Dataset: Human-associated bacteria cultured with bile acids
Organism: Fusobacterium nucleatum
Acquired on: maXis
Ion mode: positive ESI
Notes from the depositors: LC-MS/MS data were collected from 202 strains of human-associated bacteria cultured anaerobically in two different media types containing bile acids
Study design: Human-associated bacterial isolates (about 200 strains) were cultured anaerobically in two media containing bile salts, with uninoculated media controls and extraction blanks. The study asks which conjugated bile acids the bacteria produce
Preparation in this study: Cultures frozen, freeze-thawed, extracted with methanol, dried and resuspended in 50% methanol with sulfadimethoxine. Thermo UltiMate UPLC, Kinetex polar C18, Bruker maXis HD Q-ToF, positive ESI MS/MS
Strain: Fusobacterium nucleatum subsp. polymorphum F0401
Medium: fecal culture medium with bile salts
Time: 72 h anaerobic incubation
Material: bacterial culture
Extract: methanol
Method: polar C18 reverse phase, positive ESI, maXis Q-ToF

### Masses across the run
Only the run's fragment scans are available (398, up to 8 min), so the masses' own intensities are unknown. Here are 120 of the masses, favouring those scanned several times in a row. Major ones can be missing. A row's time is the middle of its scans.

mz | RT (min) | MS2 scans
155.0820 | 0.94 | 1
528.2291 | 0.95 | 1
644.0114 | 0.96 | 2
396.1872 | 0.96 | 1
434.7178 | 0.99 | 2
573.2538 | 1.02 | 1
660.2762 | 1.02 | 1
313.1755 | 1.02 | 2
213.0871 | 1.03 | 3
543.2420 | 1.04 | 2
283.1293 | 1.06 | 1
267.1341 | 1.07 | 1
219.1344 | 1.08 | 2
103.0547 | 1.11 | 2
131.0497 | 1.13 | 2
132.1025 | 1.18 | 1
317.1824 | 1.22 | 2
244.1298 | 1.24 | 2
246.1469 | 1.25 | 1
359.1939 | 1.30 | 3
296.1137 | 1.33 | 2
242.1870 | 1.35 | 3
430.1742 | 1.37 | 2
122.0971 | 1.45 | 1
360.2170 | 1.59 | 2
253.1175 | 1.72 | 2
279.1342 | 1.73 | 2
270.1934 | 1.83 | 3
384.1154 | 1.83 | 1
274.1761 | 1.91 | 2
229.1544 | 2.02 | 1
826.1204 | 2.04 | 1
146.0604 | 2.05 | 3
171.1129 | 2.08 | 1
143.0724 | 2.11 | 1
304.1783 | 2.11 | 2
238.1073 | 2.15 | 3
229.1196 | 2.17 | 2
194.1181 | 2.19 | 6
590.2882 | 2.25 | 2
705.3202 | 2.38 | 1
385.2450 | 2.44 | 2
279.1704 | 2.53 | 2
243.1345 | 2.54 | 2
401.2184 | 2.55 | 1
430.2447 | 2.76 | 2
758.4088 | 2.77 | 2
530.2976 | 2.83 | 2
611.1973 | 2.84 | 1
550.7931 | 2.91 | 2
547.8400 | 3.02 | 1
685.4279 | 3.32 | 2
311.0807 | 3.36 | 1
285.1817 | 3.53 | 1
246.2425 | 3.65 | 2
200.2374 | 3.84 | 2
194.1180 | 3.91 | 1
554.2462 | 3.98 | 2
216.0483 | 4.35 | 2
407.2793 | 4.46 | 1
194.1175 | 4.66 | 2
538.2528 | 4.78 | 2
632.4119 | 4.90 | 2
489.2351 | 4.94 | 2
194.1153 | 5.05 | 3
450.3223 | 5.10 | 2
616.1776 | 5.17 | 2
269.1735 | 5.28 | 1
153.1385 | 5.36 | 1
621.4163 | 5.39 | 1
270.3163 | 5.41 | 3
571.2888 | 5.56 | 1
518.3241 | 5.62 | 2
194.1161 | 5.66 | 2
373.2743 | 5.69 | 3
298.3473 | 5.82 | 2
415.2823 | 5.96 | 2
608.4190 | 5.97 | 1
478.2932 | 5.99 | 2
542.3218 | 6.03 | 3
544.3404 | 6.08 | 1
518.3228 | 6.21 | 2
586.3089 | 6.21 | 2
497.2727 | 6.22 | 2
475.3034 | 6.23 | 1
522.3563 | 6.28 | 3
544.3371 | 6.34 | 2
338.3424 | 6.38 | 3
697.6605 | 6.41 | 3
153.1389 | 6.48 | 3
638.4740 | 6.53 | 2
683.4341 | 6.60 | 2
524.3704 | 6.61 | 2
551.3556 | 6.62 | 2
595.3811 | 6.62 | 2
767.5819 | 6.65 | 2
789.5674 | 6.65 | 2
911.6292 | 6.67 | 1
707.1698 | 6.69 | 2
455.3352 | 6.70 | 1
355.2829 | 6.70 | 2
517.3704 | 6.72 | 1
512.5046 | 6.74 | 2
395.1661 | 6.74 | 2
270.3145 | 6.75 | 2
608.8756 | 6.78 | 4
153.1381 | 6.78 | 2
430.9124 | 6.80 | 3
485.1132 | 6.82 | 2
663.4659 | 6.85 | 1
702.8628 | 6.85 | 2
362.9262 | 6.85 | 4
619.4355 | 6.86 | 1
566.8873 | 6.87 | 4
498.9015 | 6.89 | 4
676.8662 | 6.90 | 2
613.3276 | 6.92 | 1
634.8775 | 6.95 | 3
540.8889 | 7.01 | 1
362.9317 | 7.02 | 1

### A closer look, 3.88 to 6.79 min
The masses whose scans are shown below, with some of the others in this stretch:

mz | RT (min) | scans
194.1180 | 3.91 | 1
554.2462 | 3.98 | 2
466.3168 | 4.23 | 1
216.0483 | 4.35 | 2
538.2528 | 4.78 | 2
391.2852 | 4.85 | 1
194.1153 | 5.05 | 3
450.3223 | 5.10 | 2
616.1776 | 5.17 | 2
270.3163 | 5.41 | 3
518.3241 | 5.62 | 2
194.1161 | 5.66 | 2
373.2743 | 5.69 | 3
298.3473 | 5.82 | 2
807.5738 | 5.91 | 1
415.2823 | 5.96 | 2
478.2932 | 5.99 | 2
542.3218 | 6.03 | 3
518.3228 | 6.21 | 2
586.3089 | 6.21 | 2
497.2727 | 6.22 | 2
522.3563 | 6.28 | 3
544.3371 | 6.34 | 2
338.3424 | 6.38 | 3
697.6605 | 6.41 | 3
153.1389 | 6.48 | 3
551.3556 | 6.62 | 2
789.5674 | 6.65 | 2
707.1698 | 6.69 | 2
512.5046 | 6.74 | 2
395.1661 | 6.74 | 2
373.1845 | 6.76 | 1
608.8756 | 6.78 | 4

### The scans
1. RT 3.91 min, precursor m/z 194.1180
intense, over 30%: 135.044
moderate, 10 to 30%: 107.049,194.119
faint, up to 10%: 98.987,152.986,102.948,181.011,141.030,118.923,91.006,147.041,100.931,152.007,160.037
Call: The ion is C11H16NO2+.
Assigned peaks: 194.119: C11H16NO2+ precursor; 135.044: C8H7O2+ (loss of C3H9N); 107.049: C7H7O+ (loss of C4H9NO)

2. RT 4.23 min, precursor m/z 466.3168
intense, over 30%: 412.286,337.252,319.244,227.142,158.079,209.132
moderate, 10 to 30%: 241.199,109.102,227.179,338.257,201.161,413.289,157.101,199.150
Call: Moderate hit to glycocholic acid, CC(CCC(O)=NCC(=O)O)C1CCC2C3C(O)CC4CC(O)CCC4(C)C3CC(O)C12C; C26H43NO6 as [M+H]+. The formula is firmer than the structure. Class: Lipids and lipid-like molecules > Steroids and steroid derivatives.
Assigned peaks: 412.286: C26H38NO3+ (loss of 3 H2O); 337.252: C24H33O+; 319.244: C24H31+; 227.179: C17H23+; 227.142: C16H19O+; 209.132: C16H17+; 157.101: C12H13+; 109.102: C8H13+

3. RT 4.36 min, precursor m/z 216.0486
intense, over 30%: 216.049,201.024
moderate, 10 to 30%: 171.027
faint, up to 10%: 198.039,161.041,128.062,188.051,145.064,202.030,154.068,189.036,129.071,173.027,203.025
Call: Likely formula C12H9NOS ([M+H]+, ion C12H10NOS+).
Assigned peaks: 216.049: C12H10NOS+ precursor; 201.024: C11H7NOS+•; 171.027: C11H7S+ (loss of CH3NO); 161.041: C10H9S+ (loss of C2HNO); 129.071: C10H9+ (loss of C2HNOS)

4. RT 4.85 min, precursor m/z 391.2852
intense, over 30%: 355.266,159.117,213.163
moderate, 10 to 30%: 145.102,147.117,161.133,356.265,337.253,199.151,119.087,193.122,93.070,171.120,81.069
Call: The ion is C24H39O4+. Likely class: Steroids and steroid derivatives.
Assigned peaks: 355.266: C24H35O2+ (loss of 2 H2O); 337.253: C24H33O+ (loss of 3 H2O); 213.163: C16H21+ (loss of C8H18O4); 193.122: C12H17O2+ (loss of C12H22O2); 161.133: C12H17+; 159.117: C12H15+; 147.117: C11H15+; 145.102: C11H13+; 119.087: C9H11+; 93.070: C7H9+; 81.069: C6H9+

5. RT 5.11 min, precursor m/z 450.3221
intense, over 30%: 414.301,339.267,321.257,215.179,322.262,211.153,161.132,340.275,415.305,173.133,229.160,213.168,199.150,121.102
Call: Level 2: glycodeoxycholic acid | C26H43NO5 | [M+H]+ | CC(CCC(=O)NCC(=O)O)C1CCC2C3CCC4CC(O)CCC4(C)C3CC(O)C12C. Compound class: Lipids and lipid-like molecules / Steroids and steroid derivatives.
Assigned peaks: 414.301: C26H40NO3+ (loss of 2 H2O); 340.275: C24H36O+•; 339.267: C24H35O+; 322.262: C16H36NO5+ (loss of C10H8); 321.257: C24H33+; 229.160: C16H21O+; 215.179: C16H23+; 173.133: C13H17+; 161.132: C12H17+; 121.102: C9H13+

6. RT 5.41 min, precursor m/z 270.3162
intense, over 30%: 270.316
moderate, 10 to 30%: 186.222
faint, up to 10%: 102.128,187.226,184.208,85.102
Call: The ion is C18H40N+. Likely class: Organonitrogen compounds.
Assigned peaks: 270.316: C18H40N+ precursor; 186.222: C12H28N+ (loss of C6H12); 102.128: C6H16N+ (loss of C12H24)

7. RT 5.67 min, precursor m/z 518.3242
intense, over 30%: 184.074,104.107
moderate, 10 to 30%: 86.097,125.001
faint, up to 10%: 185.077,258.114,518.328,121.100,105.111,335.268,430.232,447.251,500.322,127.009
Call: Level 3: LPC 18:3 | C26H48NO7P | [M+H]+. The chain is known only by its carbons and double bonds.
Assigned peaks: 518.328: C26H49NO7P+ precursor; 258.114: C15H16NO3+; 184.074: C5H15NO4P+; 125.001: C2H6O4P+; 104.107: C5H14NO+; 86.097: C5H12N+

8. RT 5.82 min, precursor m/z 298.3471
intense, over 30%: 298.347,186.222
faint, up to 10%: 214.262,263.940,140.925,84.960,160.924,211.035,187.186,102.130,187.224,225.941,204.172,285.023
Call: The ion is C20H44N+. Likely class: Organonitrogen compounds.
Assigned peaks: 298.347: C20H44N+ precursor; 186.222: C12H28N+ (loss of C8H16)

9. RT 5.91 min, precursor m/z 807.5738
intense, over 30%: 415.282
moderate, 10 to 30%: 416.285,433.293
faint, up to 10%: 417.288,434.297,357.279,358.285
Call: The ion is C48H80NaO8+.
Assigned peaks: 415.282: C24H40NaO4+

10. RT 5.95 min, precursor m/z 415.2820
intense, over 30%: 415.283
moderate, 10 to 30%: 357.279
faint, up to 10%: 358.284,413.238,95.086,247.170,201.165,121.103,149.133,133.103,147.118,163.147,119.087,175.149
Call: [M+Na]+ of C24H40O4: ChenoDeoxyCholic acid, CC(CCC(=O)O)C1CCC2C3C(O)CC4CC(O)CCC4(C)C3CCC12C, or an isomer much like it. Likely class: Steroids and steroid derivatives.
Assigned peaks: 415.283: C24H40NaO4+ precursor; 247.170: C16H23O2+ (loss of C8H17NaO2); 201.165: C15H21+; 175.149: C13H19+; 149.133: C11H17+; 147.118: C11H15+; 119.087: C9H11+; 95.086: C7H11+

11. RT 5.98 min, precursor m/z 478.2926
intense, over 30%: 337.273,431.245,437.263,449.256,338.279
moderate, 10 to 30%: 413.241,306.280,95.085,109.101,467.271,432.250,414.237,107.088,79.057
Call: The ion is C23H45NO7P+. Likely class: Glycerophospholipids.
Assigned peaks: 431.245: C21H38NO6P+•; 337.273: C21H37O3+ (loss of C2H8NO4P); 306.280: C20H36NO+ (loss of C3H9O6P); 109.101: C8H13+; 95.085: C7H11+

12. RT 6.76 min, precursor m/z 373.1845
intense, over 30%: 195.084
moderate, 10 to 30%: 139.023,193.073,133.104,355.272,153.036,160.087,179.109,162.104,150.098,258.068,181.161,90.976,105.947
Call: By mass alone: 160.087 C9H10N3+. No formula scored well. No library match.

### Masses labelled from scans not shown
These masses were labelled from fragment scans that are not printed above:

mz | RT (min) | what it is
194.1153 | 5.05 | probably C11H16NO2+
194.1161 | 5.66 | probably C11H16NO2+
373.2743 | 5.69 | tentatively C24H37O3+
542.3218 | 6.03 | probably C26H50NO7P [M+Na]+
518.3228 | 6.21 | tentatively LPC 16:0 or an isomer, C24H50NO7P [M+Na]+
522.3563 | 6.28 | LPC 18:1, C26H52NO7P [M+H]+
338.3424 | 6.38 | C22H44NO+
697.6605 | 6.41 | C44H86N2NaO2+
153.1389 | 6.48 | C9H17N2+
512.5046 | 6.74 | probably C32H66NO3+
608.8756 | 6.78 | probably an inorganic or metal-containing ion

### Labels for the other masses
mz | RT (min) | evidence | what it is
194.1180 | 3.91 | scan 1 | C11H16NO2+
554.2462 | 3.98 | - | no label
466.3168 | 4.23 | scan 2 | tentatively glycocholic acid or an isomer, C26H43NO6 [M+H]+
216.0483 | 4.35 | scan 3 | probably C12H9NOS [M+H]+
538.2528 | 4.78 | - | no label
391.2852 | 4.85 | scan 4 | C24H39O4+
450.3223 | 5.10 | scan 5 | putatively glycodeoxycholic acid, C26H43NO5 [M+H]+
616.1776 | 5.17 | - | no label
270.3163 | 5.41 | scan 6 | C18H40N+
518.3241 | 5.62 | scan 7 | LPC 18:3, C26H48NO7P [M+H]+
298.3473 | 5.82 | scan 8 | C20H44N+
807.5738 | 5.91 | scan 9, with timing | probably [2M+Na]+ of the molecule that gives 415.2823 (ChenoDeoxyCholic acid or an isomer)
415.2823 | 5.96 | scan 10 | ChenoDeoxyCholic acid or an isomer, C24H40O4 [M+Na]+
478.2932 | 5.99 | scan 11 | C23H45NO7P+
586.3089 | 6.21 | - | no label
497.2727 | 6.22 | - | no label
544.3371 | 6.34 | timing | probably [M+Na]+ of the molecule that gives 522.3563 (LPC 18:1)
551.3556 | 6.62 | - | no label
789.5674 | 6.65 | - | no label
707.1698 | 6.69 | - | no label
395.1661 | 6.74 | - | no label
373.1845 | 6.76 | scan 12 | no label

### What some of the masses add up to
- At 5.96 min, 2 masses probably come from one molecule, ChenoDeoxyCholic acid or an isomer (C24H40O4): 415.2823 [M+Na]+ and 807.5738 [2M+Na]+.
- At 6.28 min, 2 masses probably come from one molecule, LPC 18:1 (C26H52NO7P): 522.3563 [M+H]+ and 544.3371 [M+Na]+.